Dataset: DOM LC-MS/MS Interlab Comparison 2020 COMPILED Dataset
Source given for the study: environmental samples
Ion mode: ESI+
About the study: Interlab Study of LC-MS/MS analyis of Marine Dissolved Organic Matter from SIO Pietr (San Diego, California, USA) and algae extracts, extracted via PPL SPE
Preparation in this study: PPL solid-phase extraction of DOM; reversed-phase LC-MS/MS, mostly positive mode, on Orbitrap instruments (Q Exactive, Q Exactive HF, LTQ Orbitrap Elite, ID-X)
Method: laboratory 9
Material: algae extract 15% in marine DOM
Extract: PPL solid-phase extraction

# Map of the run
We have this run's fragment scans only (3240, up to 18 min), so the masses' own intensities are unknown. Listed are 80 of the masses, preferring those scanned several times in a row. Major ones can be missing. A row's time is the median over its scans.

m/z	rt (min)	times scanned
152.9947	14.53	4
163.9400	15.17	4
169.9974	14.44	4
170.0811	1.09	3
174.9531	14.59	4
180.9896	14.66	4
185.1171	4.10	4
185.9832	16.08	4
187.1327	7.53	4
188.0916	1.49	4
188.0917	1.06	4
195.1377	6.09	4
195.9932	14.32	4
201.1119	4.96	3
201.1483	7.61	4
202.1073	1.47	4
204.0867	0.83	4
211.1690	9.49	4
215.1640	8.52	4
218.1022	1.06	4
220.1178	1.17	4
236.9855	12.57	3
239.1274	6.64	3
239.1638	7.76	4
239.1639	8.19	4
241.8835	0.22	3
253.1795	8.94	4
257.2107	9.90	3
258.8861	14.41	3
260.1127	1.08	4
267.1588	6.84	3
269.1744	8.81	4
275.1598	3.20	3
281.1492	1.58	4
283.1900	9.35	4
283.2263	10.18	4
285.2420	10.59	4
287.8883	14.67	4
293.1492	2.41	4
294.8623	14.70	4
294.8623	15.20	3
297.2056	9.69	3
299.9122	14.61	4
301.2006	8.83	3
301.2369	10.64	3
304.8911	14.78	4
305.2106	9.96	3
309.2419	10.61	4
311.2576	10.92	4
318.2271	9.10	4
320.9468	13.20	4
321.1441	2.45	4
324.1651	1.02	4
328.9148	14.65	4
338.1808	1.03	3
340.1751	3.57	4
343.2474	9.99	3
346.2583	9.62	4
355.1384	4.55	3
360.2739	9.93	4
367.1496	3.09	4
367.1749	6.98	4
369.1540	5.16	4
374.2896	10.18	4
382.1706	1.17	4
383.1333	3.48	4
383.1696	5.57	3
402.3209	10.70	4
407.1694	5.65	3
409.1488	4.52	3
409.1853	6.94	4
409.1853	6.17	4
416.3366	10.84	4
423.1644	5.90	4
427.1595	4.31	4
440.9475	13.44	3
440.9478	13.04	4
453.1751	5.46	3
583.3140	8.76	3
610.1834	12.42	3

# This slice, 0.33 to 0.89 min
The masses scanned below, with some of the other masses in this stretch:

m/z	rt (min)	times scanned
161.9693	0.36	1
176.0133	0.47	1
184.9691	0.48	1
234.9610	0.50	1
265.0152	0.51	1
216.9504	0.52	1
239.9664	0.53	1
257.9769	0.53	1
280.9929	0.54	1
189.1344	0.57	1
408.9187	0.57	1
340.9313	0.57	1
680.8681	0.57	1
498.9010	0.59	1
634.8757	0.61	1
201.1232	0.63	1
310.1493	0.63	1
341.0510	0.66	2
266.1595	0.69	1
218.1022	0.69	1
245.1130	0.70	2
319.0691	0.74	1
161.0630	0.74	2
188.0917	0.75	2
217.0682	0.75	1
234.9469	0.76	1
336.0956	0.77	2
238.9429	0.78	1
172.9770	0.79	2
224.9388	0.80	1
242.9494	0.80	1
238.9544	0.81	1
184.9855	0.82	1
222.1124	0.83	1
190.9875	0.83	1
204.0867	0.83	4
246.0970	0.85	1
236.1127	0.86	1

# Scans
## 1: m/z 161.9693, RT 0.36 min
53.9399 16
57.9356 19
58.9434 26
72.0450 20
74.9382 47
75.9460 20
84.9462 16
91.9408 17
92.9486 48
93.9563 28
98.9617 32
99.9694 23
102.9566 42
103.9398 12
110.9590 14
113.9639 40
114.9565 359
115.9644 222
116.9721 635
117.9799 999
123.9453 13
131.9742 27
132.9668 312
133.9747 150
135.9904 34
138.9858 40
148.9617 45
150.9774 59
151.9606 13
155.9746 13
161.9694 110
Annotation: Likely inorganic or metal-containing ion. Estimated probability 0.80.

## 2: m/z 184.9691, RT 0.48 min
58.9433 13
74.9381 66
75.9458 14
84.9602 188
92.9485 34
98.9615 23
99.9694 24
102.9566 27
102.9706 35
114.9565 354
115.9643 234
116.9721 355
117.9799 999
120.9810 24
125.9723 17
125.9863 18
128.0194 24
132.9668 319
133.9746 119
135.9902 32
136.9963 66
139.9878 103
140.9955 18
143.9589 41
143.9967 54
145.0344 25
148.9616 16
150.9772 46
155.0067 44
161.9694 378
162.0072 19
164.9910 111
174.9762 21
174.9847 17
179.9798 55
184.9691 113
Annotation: Likely inorganic or metal-containing ion. Estimated probability 0.80.

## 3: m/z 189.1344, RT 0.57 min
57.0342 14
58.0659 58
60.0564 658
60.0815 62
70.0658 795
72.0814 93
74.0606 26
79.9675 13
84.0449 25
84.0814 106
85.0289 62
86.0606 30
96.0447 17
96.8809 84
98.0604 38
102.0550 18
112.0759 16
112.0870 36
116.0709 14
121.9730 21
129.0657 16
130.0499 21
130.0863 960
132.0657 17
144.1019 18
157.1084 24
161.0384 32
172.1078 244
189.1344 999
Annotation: [M+H]+ of C7H16N4O2; probably Arginine methyl ester, COC(=O)C(N)CCCN=C(N)N or a near isomer. Estimated probability 0.80.
Peaks: 189.1344 C7H17N4O2+ (precursor) | 172.1078 C7H14N3O2+ loss of NH3 | 130.0863 C6H12NO2+ loss of CH5N3 | 85.0289 C4H5O2+ | 84.0814 C5H10N+ | 72.0814 C4H10N+ | 70.0658 C4H8N+ | 60.0815 C3H10N+ | 58.0659 C3H8N+

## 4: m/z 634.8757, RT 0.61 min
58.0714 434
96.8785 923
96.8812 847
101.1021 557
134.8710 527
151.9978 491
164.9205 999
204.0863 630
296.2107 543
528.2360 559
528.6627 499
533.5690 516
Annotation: Likely salt cluster ion. This scan alone may not settle the call. Estimated probability 0.78.

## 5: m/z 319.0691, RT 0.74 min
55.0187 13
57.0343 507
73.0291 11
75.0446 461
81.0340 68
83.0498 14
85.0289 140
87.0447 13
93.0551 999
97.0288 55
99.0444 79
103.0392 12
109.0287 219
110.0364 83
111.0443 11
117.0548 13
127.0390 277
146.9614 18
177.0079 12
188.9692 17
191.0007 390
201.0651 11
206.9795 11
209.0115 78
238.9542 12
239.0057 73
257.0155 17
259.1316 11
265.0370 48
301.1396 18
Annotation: Tentatively O=S(=O)(O)CC1OC(OCC(O)CO)C(O)C(O)C1O or a related isomer (C9H18O10S, [M+H]+). Estimated probability 0.52. Class: Glycerolipids.
Peaks: 209.0115 C6H9O6S+ | 191.0007 C6H7O5S+ | 127.0390 C6H7O3+ | 109.0287 C6H5O2+ | 99.0444 C5H7O2+ | 97.0288 C5H5O2+ | 93.0551 C3H9O3+ | 85.0289 C4H5O2+ | 81.0340 C5H5O+ | 75.0446 C3H7O2+ | 57.0343 C3H5O+
Candidates for C9H18O10S [M+H]+, with the chance of each: 0.42 O=S(=O)(O)CC1OC(OCC(O)CO)C(O)C(O)C1O | 0.12 O=S(=O)(O)CC1OC(OC(CO)CO)C(O)C(O)C1O | 0.46 other

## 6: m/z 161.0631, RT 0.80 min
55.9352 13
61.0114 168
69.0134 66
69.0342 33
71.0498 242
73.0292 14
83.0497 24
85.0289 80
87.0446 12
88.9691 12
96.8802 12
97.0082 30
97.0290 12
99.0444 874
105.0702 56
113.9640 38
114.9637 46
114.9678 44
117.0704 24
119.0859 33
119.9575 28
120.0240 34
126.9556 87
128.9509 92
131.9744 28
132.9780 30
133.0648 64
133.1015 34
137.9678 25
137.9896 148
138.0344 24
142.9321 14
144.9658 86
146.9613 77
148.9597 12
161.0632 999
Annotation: Ion formula probably C7H13O2S+. This scan alone may not settle the call. Estimated probability 0.83.
Peaks: 161.0632 C7H13O2S+ (precursor) | 99.0444 C5H7O2+ loss of C2H6S | 85.0289 C4H5O2+ loss of C3H8S | 71.0498 C4H7O+ loss of C3H6OS | 61.0114 C2H5S+
Candidates for C7H13O2S [M]+, with the chance of each: 0.07 [(E)-4-methoxy-4-oxobut-2-enyl]-dimethylsulfanium, COC(=O)C=CC[S+](C)C | 0.04 C=C(C[S+](C)C)C(=O)OC (in silico) | 0.03 CC(=O)C(=O)CC[S+](C)C (in silico) | 0.86 other

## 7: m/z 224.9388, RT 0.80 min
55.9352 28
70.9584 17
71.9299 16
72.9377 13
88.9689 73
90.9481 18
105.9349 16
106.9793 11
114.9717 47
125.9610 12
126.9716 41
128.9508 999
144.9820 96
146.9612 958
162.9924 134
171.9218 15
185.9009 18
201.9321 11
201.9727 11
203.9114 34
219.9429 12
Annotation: Likely inorganic or metal-containing ion. Estimated probability 0.80.

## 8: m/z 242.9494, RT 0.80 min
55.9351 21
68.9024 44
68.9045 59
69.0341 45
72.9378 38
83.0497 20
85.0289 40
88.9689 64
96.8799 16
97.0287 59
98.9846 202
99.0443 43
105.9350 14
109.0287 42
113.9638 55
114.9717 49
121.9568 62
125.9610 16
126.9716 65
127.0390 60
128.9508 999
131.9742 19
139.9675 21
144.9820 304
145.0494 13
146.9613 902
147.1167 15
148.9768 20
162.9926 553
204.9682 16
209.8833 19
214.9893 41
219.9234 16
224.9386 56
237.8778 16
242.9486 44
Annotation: Likely inorganic or metal-containing ion. Estimated probability 0.80.

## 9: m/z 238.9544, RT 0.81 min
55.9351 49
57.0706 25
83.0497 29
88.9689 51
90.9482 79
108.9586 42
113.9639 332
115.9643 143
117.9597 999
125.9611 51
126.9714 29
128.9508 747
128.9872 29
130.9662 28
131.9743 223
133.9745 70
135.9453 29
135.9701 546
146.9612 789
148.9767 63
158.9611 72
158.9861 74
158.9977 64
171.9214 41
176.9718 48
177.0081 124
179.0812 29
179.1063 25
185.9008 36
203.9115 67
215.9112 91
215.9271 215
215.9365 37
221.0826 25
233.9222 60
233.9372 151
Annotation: Likely inorganic or metal-containing ion. Estimated probability 0.80.

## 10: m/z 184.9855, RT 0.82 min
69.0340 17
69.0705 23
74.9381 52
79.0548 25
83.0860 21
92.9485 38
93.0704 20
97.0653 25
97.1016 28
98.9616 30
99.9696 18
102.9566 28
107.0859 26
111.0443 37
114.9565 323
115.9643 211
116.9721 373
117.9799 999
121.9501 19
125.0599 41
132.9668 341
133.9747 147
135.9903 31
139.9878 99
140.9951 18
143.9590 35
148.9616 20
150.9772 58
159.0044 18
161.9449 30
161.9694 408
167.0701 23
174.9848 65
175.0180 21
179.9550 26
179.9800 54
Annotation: Likely inorganic or metal-containing ion. Estimated probability 0.80.

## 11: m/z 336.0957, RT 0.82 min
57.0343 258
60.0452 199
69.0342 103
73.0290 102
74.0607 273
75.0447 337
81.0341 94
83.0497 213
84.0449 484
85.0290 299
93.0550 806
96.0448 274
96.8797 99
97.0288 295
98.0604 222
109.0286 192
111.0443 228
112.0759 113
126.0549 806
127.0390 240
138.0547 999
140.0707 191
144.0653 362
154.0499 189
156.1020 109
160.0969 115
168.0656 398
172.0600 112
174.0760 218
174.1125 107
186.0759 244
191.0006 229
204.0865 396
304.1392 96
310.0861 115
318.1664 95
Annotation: Appears at about the same time as scan 5, and together they fit one molecule, C9H18O10S, as [M+H]+ there and [M+NH4]+ here. That would make the ion C9H22NO10S+.
Peaks: 204.0865 C8H14NO5+ | 191.0006 C6H7O5S+ | 186.0759 C8H12NO4+ | 174.1125 C8H16NO3+ | 174.0760 C7H12NO4+ | 172.0600 C7H10NO4+ | 168.0656 C8H10NO3+ | 160.0969 C7H14NO3+ | 156.1020 C8H14NO2+ | 154.0499 C7H8NO3+ | 127.0390 C6H7O3+ | 111.0443 C6H7O2+ | 109.0286 C6H5O2+ | 97.0288 C5H5O2+ | 93.0550 C3H9O3+ | 85.0290 C4H5O2+ | 83.0497 C5H7O+ | 81.0341 C5H5O+ | 75.0447 C3H7O2+ | 73.0290 C3H5O2+ | 69.0342 C4H5O+ | 57.0343 C3H5O+

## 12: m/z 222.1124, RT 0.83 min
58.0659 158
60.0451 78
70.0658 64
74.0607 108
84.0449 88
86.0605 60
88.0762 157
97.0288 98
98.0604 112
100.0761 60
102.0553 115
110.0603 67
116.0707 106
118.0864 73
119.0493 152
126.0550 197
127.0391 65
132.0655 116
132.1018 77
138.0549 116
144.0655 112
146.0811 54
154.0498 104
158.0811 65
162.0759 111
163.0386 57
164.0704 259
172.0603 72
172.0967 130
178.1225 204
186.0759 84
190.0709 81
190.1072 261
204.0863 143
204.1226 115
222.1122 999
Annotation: The ion is C12H16NO3+. Estimated probability 0.94.
Peaks: 222.1122 C12H16NO3+ (precursor) | 178.1225 C11H16NO+ loss of CO2 | 172.0967 C8H14NO3+ loss of C4H2 | 164.0704 C9H10NO2+ loss of C3H6O | 163.0386 C9H7O3+ loss of C3H9N | 158.0811 C7H12NO3+ loss of C5H4 | 154.0498 C7H8NO3+ loss of C5H8 | 146.0811 C6H12NO3+ loss of C6H4 | 144.0655 C6H10NO3+ loss of C6H6 | 138.0549 C7H8NO2+ loss of C5H8O | 132.0655 C5H10NO3+ loss of C7H6 | 127.0391 C6H7O3+ loss of C6H9N | 126.0550 C6H8NO2+ loss of C6H8O | 119.0493 C8H7O+ | 118.0864 C5H12NO2+ | 116.0707 C5H10NO2+ | 110.0603 C6H8NO+ | 102.0553 C4H8NO2+ | 100.0761 C5H10NO+ | 98.0604 C5H8NO+ | 97.0288 C5H5O2+ | 88.0762 C4H10NO+ | 86.0605 C4H8NO+ | 84.0449 C4H6NO+ | 74.0607 C3H8NO+ | 70.0658 C4H8N+ | 60.0451 C2H6NO+ | 58.0659 C3H8N+
Candidates for C12H17NO4 [M+H-H2O]+, with the chance of each: 0.29 CC(CO)NC(Cc1ccc(O)cc1)C(=O)O | 0.71 other

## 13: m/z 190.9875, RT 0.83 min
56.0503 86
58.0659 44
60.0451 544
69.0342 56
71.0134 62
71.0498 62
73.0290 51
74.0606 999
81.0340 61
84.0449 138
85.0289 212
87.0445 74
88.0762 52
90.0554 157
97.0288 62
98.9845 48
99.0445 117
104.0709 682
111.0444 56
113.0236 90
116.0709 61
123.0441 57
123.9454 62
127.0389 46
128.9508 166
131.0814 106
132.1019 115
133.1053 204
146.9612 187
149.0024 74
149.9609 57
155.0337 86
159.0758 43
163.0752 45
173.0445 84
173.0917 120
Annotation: Likely inorganic or metal-containing ion. This scan alone may not settle the call. Estimated probability 0.78.

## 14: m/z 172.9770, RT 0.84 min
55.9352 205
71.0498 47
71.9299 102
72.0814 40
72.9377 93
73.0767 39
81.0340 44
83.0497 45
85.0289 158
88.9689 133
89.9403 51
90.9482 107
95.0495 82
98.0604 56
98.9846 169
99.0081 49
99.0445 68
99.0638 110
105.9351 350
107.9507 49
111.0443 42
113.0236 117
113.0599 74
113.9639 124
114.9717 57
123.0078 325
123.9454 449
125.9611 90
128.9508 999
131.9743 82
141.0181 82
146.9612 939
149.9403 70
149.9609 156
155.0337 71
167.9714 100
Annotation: Likely inorganic or metal-containing ion. Estimated probability 0.80.

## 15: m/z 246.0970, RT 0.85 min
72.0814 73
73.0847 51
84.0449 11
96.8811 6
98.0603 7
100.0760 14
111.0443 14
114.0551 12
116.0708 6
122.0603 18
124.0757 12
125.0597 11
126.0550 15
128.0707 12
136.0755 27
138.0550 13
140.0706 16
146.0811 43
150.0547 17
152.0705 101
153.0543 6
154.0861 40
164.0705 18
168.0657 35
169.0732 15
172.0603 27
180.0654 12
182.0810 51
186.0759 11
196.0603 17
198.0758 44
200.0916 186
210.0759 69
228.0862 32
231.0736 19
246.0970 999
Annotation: Tentatively Mycosporine glycine, COC1=C(NCC(=O)O)CC(O)(CO)CC1=O (C10H15NO6, [M+H]+). Estimated probability 0.52. Class: Carboxylic acids and derivatives.
Peaks: 246.0970 C10H16NO6+ (precursor) | 231.0736 C9H13NO6+• | 228.0862 C10H14NO5+ loss of H2O | 210.0759 C10H12NO4+ loss of 2 H2O | 200.0916 C9H14NO4+ loss of CH2O2 | 198.0758 C9H12NO4+ loss of CH4O2 | 196.0603 C9H10NO4+ | 186.0759 C8H12NO4+ loss of C2H4O2 | 182.0810 C9H12NO3+ loss of CH2O2 + H2O | 180.0654 C9H10NO3+ | 172.0603 C7H10NO4+ loss of C3H6O2 | 168.0657 C8H10NO3+ loss of C2H6O3 | 164.0705 C9H10NO2+ | 154.0861 C8H12NO2+ loss of C2H4O4 | 152.0705 C8H10NO2+ loss of C2H6O4 | 150.0547 C8H8NO2+ | 146.0811 C6H12NO3+ | 140.0706 C7H10NO2+ | 138.0550 C7H8NO2+ | 136.0755 C8H10NO+ | 128.0707 C6H10NO2+ | 126.0550 C6H8NO2+ | 125.0597 C7H9O2+ | 124.0757 C7H10NO+ | 122.0603 C7H8NO+ | 114.0551 C5H8NO2+ | 111.0443 C6H7O2+ | 100.0760 C5H10NO+ | 84.0449 C4H6NO+ | 72.0814 C4H10N+
Candidates for C10H15NO6 [M+H]+, with the chance of each: 0.52 Mycosporine glycine, COC1=C(NCC(=O)O)CC(O)(CO)CC1=O | 0.48 other

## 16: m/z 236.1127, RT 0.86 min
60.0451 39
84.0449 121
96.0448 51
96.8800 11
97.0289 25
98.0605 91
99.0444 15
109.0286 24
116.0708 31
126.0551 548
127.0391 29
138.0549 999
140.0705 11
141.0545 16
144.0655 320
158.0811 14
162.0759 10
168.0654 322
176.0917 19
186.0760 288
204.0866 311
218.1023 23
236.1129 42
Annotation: [M+H]+ of C9H17NO6; probably Methyl 2-acetamido-2-deoxy-glucopyranoside, COC1OC(CO)C(O)C(O)C1NC(C)=O or a near isomer. Estimated probability 0.78.
Peaks: 236.1129 C9H18NO6+ (precursor) | 204.0866 C8H14NO5+ loss of CH4O | 186.0760 C8H12NO4+ | 168.0654 C8H10NO3+ | 144.0655 C6H10NO3+ loss of C3H8O3 | 138.0549 C7H8NO2+ | 126.0551 C6H8NO2+ | 98.0605 C5H8NO+ | 96.0448 C5H6NO+ | 84.0449 C4H6NO+

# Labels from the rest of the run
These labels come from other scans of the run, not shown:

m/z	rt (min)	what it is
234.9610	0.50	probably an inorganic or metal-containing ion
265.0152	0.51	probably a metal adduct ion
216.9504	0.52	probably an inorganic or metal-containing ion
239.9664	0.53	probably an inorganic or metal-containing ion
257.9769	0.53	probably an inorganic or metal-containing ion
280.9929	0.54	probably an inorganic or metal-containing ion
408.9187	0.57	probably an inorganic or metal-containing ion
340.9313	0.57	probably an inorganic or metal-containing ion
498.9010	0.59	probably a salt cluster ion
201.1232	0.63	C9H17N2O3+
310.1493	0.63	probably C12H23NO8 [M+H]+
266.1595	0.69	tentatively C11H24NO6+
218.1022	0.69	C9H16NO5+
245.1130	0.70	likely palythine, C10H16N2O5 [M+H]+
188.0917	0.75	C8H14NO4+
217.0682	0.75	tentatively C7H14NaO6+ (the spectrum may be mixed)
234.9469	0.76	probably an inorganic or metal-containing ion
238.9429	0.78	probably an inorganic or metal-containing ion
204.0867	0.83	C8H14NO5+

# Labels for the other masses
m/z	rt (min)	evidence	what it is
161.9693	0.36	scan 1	probably an inorganic or metal-containing ion
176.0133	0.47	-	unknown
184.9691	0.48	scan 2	probably an inorganic or metal-containing ion
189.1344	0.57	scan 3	likely Arginine methyl ester or an isomer, C7H16N4O2 [M+H]+
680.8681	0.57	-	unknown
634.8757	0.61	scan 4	probably a salt cluster ion
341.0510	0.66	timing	probably [M+Na]+ of the molecule that gives 319.0691 (tentatively O=S(=O)(O)CC1OC(OCC(O)CO)C(O)C(O)C1O or an isomer)
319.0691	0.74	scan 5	tentatively O=S(=O)(O)CC1OC(OCC(O)CO)C(O)C(O)C1O or an isomer, C9H18O10S [M+H]+
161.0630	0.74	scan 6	tentatively C7H13O2S+
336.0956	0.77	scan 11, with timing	probably [M+NH4]+ of the molecule that gives 319.0691 (tentatively O=S(=O)(O)CC1OC(OCC(O)CO)C(O)C(O)C1O or an isomer)
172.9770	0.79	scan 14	probably an inorganic or metal-containing ion
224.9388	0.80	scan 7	probably an inorganic or metal-containing ion
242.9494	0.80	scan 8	probably an inorganic or metal-containing ion
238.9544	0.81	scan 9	probably an inorganic or metal-containing ion
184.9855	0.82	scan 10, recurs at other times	probably an inorganic or metal-containing ion (perhaps background, or a peak's tail)
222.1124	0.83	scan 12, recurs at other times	C12H16NO3+ (perhaps background, or a peak's tail)
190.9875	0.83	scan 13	probably an inorganic or metal-containing ion
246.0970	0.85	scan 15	tentatively Mycosporine glycine, C10H15NO6 [M+H]+
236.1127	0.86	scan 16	likely Methyl 2-acetamido-2-deoxy-glucopyranoside or an isomer, C9H17NO6 [M+H]+

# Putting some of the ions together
- At 0.74 min, 3 masses probably come from one molecule, tentatively O=S(=O)(O)CC1OC(OCC(O)CO)C(O)C(O)C1O or an isomer (C9H18O10S): 319.0691 [M+H]+, 341.0510 [M+Na]+ and 336.0956 [M+NH4]+.